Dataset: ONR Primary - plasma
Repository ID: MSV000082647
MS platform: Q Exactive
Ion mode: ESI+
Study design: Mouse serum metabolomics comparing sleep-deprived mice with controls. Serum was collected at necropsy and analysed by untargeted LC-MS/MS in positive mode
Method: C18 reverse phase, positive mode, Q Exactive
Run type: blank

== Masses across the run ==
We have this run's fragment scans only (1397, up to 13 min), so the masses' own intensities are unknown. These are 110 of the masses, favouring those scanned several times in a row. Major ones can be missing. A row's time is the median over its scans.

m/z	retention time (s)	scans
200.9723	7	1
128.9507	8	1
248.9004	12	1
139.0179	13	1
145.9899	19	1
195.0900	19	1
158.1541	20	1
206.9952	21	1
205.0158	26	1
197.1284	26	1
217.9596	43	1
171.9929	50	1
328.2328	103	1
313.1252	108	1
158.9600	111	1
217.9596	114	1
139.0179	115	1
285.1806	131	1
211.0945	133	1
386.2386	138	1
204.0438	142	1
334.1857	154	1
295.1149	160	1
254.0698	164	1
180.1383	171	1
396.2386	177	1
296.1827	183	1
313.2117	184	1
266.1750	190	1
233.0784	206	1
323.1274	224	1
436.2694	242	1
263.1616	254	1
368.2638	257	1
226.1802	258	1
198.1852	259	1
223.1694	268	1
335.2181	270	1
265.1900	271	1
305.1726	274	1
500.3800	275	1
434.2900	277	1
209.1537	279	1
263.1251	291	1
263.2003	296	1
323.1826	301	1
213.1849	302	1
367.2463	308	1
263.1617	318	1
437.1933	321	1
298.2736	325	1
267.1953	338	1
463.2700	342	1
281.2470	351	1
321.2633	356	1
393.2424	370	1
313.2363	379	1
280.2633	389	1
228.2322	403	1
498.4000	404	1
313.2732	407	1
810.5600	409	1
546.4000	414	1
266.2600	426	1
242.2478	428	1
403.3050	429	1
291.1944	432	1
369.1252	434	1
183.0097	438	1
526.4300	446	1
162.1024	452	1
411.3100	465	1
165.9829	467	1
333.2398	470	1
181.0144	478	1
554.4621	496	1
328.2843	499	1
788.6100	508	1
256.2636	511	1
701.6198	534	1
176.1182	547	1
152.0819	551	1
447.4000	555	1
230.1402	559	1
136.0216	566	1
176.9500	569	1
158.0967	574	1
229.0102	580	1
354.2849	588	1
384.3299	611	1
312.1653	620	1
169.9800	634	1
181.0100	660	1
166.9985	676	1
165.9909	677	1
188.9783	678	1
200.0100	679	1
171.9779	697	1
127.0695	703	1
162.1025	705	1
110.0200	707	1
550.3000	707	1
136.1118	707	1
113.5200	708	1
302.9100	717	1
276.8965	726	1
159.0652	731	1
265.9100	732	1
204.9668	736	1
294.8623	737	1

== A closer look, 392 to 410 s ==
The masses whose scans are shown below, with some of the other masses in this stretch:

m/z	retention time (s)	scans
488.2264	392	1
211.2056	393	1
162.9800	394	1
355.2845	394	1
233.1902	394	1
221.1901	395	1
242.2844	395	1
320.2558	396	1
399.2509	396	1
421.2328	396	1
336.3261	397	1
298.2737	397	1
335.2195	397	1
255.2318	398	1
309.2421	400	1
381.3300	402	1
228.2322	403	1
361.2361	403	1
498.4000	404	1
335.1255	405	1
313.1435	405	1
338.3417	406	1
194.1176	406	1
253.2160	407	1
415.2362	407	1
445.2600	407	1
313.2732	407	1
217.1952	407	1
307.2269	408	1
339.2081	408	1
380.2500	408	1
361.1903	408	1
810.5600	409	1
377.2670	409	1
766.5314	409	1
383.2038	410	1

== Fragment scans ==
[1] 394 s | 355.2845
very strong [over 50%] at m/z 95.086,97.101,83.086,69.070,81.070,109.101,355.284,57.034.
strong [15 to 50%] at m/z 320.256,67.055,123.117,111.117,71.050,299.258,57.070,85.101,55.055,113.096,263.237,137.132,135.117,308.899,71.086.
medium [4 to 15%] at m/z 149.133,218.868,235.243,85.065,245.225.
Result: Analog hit: MG 16:1 | [M+H-H2O]+ | delta +44.0262 | +C2H4O. Ion formula C21H39O4+. The scaffold is a hypothesis.
Fragment ions: 55.055 C4H7+; 57.034 C3H5O+; 57.070 C4H9+; 67.055 C5H7+; 69.070 C5H9+; 71.050 C4H7O+; 71.086 C5H11+; 81.070 C6H9+; 83.086 C6H11+; 85.065 C5H9O+; 85.101 C6H13+; 95.086 C7H11+; 97.101 C7H13+; 109.101 C8H13+; 111.117 C8H15+; 113.096 C7H13O+; 123.117 C9H15+; 135.117 C10H15+; 137.132 C10H17+; 149.133 C11H17+; 263.237 C18H31O+ loss of C3H8O3; 355.284 C21H39O4+ (precursor)

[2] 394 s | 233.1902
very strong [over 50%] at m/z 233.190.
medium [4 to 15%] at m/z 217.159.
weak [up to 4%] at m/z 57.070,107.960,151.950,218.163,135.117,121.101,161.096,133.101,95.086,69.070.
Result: Likely formula C16H24O ([M+H]+, ion C16H25O+).
Structure candidates for C16H24O [M+H]+, most likely first: 1-(3,5-ditert-butylphenyl)ethanone, CC(=O)c1cc(C(C)(C)C)cc(C(C)(C)C)c1: 0.12; 2,6-ditert-butyl-4-ethenylphenol, C=Cc1cc(C(C)(C)C)c(O)c(C(C)(C)C)c1: 0.12; other: 0.76
Fragment ions: 57.070 C4H9+; 69.070 C5H9+; 95.086 C7H11+; 121.101 C9H13+; 133.101 C10H13+; 135.117 C10H15+ loss of C6H10O; 161.096 C11H13O+ loss of C5H12; 217.159 C15H21O+ loss of CH4; 233.190 C16H25O+ (precursor)

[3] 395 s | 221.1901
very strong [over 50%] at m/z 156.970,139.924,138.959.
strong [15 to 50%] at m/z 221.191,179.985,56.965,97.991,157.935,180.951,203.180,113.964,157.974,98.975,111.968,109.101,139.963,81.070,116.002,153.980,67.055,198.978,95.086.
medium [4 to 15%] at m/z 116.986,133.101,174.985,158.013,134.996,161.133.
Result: Likely formula C15H24O ([M+H]+, ion C15H25O+). Much of the strong signal is not assigned to this ion.

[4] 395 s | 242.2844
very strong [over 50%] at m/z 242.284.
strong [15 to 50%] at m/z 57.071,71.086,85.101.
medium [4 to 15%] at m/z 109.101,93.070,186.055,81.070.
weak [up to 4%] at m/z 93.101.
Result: Ion formula C16H36N+; adduct and structure open. Likely class: Organonitrogen compounds.
Fragment ions: 57.071 C4H9+; 71.086 C5H11+; 85.101 C6H13+; 242.284 C16H36N+ (precursor)

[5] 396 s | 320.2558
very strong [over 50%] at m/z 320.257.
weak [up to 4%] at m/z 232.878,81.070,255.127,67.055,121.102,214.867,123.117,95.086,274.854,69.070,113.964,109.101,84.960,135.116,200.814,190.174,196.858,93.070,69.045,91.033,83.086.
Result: Ion formula C18H35NNaO2+; adduct and structure open. This ion alone may not settle the call.

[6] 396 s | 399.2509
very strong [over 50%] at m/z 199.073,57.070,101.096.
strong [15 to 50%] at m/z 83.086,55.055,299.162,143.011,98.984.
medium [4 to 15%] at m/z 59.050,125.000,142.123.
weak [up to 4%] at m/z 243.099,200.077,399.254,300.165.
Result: [M+H]+ of C18H39O7P: Tri(butoxyethyl)phosphate, CCCCOCCOP(=O)(OCCOCCCC)OCCOCCCC. Likely class: Organic phosphoric acids and derivatives.
Structure candidates for C18H39O7P [M+H]+, most likely first: Tri(butoxyethyl)phosphate, CCCCOCCOP(=O)(OCCOCCCC)OCCOCCCC: 0.97; other: 0.03
Fragment ions: 55.055 C4H7+; 57.070 C4H9+ (piece *CCCC); 59.050 C3H7O+; 83.086 C6H11+; 98.984 H4O4P+; 101.096 C6H13O+ (piece *CCOCCCC); 125.000 C2H6O4P+; 143.011 C2H8O5P+; 199.073 C6H16O5P+; 299.162 C12H28O6P+ (piece *OP(=O)(OCCOCCCC)OCCOCCCC); 399.254 C18H40O7P+ (precursor)

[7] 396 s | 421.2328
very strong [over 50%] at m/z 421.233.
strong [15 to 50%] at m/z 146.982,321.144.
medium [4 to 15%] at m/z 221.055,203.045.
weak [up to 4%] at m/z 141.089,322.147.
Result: Appears at about the same time as scan 6, and the two masses fit one molecule, C18H39O7P, as [M+H]+ there and [M+Na]+ here. So this ion is probably C18H39NaO7P+.
Structure candidates for C18H39O7P [M+Na]+, most likely first: Tri(butoxyethyl)phosphate, CCCCOCCOP(=O)(OCCOCCCC)OCCOCCCC: 0.17; other: 0.83
Fragment ions: 141.089 C6H14NaO2+; 146.982 C2H5NaO4P+; 203.045 C6H13NaO4P+; 221.055 C6H15NaO5P+; 321.144 C12H27NaO6P+; 421.233 C18H39NaO7P+ (precursor)

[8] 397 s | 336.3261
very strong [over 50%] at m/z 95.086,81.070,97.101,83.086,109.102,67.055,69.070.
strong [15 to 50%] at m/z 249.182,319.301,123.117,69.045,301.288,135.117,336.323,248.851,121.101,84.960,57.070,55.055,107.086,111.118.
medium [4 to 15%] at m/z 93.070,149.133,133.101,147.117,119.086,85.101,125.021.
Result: Ion formula C22H42NO+; adduct and structure open.
Fragment ions: 55.055 C4H7+; 57.070 C4H9+; 67.055 C5H7+; 69.070 C5H9+; 81.070 C6H9+; 83.086 C6H11+; 85.101 C6H13+; 93.070 C7H9+; 95.086 C7H11+; 97.101 C7H13+; 107.086 C8H11+; 109.102 C8H13+; 111.118 C8H15+; 119.086 C9H11+; 121.101 C9H13+; 123.117 C9H15+; 133.101 C10H13+; 135.117 C10H15+; 147.117 C11H15+; 149.133 C11H17+; 301.288 C22H37+ loss of H2O + NH3; 319.301 C22H39O+ loss of NH3; 336.323 C22H42NO+ (precursor)

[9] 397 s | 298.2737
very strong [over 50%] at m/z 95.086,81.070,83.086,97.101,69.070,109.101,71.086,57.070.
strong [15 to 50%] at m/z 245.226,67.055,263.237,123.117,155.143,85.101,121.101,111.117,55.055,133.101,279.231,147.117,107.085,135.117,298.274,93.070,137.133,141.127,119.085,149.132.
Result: Ion formula C18H36NO2+; adduct and structure open.
Fragment ions: 55.055 C4H7+; 57.070 C4H9+; 67.055 C5H7+; 69.070 C5H9+; 71.086 C5H11+; 81.070 C6H9+; 83.086 C6H11+; 85.101 C6H13+; 93.070 C7H9+; 95.086 C7H11+; 97.101 C7H13+; 107.085 C8H11+; 109.101 C8H13+; 111.117 C8H15+; 119.085 C9H11+; 121.101 C9H13+; 123.117 C9H15+; 133.101 C10H13+; 135.117 C10H15+; 137.133 C10H17+; 141.127 C9H17O+; 147.117 C11H15+; 149.132 C11H17+; 155.143 C10H19O+; 245.226 C18H29+ loss of 2 H2O + NH3; 263.237 C18H31O+ loss of H2O + NH3; 298.274 C18H36NO2+ (precursor)

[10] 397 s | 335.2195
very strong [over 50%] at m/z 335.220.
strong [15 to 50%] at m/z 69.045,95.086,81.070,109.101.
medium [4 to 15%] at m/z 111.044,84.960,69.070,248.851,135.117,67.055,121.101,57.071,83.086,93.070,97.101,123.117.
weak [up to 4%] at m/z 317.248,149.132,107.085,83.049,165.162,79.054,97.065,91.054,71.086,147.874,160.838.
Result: Likely formula C18H32O4 ([M+Na]+, ion C18H32NaO4+). This scan alone may not settle the call.
Fragment ions: 57.071 C4H9+; 67.055 C5H7+; 69.070 C5H9+; 71.086 C5H11+; 79.054 C6H7+; 81.070 C6H9+; 83.049 C5H7O+; 83.086 C6H11+; 91.054 C7H7+; 93.070 C7H9+; 95.086 C7H11+; 97.065 C6H9O+; 97.101 C7H13+; 107.085 C8H11+; 109.101 C8H13+; 111.044 C6H7O2+; 121.101 C9H13+; 123.117 C9H15+; 135.117 C10H15+; 149.132 C11H17+; 335.220 C18H32NaO4+ (precursor)

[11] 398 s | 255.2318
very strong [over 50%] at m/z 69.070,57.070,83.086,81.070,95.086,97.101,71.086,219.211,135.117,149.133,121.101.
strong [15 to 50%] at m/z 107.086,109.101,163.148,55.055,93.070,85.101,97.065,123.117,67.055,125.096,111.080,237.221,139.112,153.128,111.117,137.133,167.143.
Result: Ion formula C16H31O2+; adduct and structure open. Likely class: Fatty Acyls.
Fragment ions: 55.055 C4H7+; 57.070 C4H9+; 67.055 C5H7+; 69.070 C5H9+; 71.086 C5H11+; 81.070 C6H9+; 83.086 C6H11+; 85.101 C6H13+; 93.070 C7H9+; 95.086 C7H11+; 97.065 C6H9O+; 97.101 C7H13+; 107.086 C8H11+; 109.101 C8H13+; 111.080 C7H11O+; 111.117 C8H15+; 121.101 C9H13+; 123.117 C9H15+; 125.096 C8H13O+; 135.117 C10H15+; 137.133 C10H17+; 139.112 C9H15O+; 153.128 C10H17O+; 167.143 C11H19O+ loss of C5H12O; 219.211 C16H27+ loss of 2 H2O; 237.221 C16H29O+ loss of H2O

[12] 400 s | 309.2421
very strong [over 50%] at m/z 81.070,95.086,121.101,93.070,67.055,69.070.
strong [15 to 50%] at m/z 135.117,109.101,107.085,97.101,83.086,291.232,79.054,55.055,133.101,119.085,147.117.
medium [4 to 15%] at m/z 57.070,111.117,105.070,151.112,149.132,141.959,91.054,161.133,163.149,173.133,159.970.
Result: Ion formula C19H33O3+; adduct and structure open.
Fragment ions: 55.055 C4H7+; 57.070 C4H9+; 67.055 C5H7+; 69.070 C5H9+; 79.054 C6H7+; 81.070 C6H9+; 83.086 C6H11+; 91.054 C7H7+; 93.070 C7H9+; 95.086 C7H11+; 97.101 C7H13+; 105.070 C8H9+; 107.085 C8H11+; 109.101 C8H13+; 111.117 C8H15+; 119.085 C9H11+; 121.101 C9H13+; 133.101 C10H13+; 135.117 C10H15+; 147.117 C11H15+; 149.132 C11H17+; 151.112 C10H15O+; 161.133 C12H17+; 163.149 C12H19+; 291.232 C19H31O2+ loss of H2O

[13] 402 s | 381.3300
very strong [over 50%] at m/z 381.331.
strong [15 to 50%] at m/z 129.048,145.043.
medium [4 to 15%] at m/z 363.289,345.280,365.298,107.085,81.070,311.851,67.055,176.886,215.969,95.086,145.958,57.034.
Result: Low-mass fragments fit 107.085 C8H11+, 95.086 C7H11+, 81.070 C6H9+, 67.055 C5H7+, 57.034 C3H5O+. No formula scored well. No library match.

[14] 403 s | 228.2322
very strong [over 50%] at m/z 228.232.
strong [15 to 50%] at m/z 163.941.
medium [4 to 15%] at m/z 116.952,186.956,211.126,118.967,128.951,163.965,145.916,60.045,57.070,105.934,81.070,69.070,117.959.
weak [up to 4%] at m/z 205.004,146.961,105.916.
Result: Ion formula C14H30NO+; adduct and structure open. This scan alone may not settle the call.

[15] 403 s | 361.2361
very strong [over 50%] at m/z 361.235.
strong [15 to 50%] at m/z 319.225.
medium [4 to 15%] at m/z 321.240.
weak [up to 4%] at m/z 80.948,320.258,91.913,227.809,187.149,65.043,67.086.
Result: Tentative composition C20H34NaO4+. This scan alone may not settle the call.
Structure candidates for C20H34O4 [M+Na]+, most likely first: Nuapapuin b, C=C1CCCC(C)(C)C1CCC1(C)CCC(C(C)C(=O)OC)OO1: 0.10; other: 0.90
Fragment ions: 187.149 C14H19+; 319.225 C18H32NaO3+ loss of C2H2O; 361.235 C20H34NaO4+ (precursor)

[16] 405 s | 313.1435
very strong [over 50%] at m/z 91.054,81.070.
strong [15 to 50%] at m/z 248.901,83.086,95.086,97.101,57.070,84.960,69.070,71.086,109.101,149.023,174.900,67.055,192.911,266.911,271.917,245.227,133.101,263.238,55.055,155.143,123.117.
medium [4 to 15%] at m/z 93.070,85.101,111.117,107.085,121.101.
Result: Ion formula C19H21O4+; adduct and structure open.
Fragment ions: 55.055 C4H7+; 57.070 C4H9+; 67.055 C5H7+; 69.070 C5H9+; 71.086 C5H11+; 81.070 C6H9+; 83.086 C6H11+; 85.101 C6H13+; 91.054 C7H7+; 93.070 C7H9+; 95.086 C7H11+; 97.101 C7H13+; 107.085 C8H11+; 109.101 C8H13+; 111.117 C8H15+; 121.101 C9H13+; 123.117 C9H15+; 133.101 C10H13+; 149.023 C8H5O3+

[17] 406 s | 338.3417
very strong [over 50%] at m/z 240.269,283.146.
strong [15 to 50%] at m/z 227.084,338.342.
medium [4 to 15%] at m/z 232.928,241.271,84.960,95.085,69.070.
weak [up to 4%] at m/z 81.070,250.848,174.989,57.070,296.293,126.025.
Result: Tentative composition C22H44NO+.

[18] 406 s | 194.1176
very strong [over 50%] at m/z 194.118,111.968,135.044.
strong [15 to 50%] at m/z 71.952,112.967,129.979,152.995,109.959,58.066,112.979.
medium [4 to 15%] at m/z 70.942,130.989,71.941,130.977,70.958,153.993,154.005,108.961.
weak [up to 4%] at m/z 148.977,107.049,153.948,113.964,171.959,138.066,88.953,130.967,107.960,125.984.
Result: Likely formula C11H16NO2 ([M]+, ion C11H16NO2+). Much of the strong signal is not assigned to this ion.

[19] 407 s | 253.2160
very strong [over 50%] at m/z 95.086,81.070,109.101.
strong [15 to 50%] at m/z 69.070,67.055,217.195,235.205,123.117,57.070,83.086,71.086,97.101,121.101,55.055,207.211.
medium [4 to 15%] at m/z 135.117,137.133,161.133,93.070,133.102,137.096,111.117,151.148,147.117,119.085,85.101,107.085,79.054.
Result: Ion formula C16H29O2+; adduct and structure open. Likely class: Fatty Acyls.
Fragment ions: 55.055 C4H7+; 57.070 C4H9+; 67.055 C5H7+; 69.070 C5H9+; 71.086 C5H11+; 79.054 C6H7+; 81.070 C6H9+; 83.086 C6H11+; 85.101 C6H13+; 93.070 C7H9+; 95.086 C7H11+; 97.101 C7H13+; 107.085 C8H11+; 109.101 C8H13+; 111.117 C8H15+; 119.085 C9H11+; 121.101 C9H13+; 123.117 C9H15+; 133.102 C10H13+; 135.117 C10H15+; 137.096 C9H13O+; 137.133 C10H17+; 151.148 C11H19+; 207.211 C15H27+ loss of CH2O2; 217.195 C16H25+ loss of 2 H2O; 235.205 C16H27O+ loss of H2O

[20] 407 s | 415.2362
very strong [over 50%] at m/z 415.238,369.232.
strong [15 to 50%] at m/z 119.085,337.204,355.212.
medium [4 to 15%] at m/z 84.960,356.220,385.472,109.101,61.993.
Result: Precursor loses CH2O2 to 369.232. Low-mass fragments fit 119.085 C9H11+, 109.101 C8H13+. No formula scored well. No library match.

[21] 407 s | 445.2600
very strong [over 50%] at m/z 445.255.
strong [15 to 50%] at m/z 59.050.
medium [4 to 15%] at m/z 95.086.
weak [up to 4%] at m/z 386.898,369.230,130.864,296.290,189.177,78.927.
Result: Low-mass fragments fit 95.086 C7H11+, 59.050 C3H7O+. Candidate ion formulas, none certain: C27H33N4O2+, score 0.13. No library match.

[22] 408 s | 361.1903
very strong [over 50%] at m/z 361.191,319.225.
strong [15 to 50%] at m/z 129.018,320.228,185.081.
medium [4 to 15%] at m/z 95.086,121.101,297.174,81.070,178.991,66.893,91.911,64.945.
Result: Low-mass fragments fit 129.018 C5H5O4+, 121.101 C9H13+, 95.086 C7H11+, 81.070 C6H9+. No formula scored well. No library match.

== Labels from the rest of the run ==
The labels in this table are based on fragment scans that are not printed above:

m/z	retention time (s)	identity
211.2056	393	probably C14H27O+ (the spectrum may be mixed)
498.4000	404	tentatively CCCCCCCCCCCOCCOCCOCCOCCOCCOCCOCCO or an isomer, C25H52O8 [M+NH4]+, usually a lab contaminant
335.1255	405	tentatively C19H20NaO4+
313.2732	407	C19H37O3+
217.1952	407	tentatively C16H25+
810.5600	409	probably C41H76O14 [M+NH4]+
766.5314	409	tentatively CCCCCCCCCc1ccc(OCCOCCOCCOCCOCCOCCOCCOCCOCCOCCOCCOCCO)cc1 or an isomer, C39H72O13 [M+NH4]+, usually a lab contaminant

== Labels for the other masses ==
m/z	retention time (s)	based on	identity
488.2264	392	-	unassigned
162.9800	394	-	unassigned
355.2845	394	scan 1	C21H39O4+
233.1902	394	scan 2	probably C16H24O [M+H]+
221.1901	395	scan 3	probably C15H24O [M+H]+ (the spectrum may be mixed)
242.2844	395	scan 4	C16H36N+
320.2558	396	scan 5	probably C18H35NNaO2+
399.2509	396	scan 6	Tri(butoxyethyl)phosphate, C18H39O7P [M+H]+, usually a lab contaminant
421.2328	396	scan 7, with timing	probably [M+Na]+ of the molecule that gives 399.2509 (Tri(butoxyethyl)phosphate), usually a lab contaminant
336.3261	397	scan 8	C22H42NO+
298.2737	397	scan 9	C18H36NO2+
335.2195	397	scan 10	probably C18H32O4 [M+Na]+
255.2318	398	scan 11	C16H31O2+
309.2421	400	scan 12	C19H33O3+
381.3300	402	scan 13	unassigned
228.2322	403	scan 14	probably C14H30NO+
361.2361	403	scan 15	tentatively C20H34NaO4+
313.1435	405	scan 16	C19H21O4+
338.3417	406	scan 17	tentatively C22H44NO+
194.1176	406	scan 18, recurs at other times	probably C11H16NO2 [M]+ (the spectrum may be mixed) (perhaps background, or a peak's tail)
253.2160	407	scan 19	C16H29O2+
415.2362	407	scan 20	unassigned
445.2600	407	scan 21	unassigned
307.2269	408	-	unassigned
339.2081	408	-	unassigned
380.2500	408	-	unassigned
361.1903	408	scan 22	unassigned
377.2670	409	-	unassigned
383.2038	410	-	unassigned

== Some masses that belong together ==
- At 396 s, 2 masses probably come from one molecule, Tri(butoxyethyl)phosphate (C18H39O7P), usually a lab contaminant: 399.2509 [M+H]+ and 421.2328 [M+Na]+.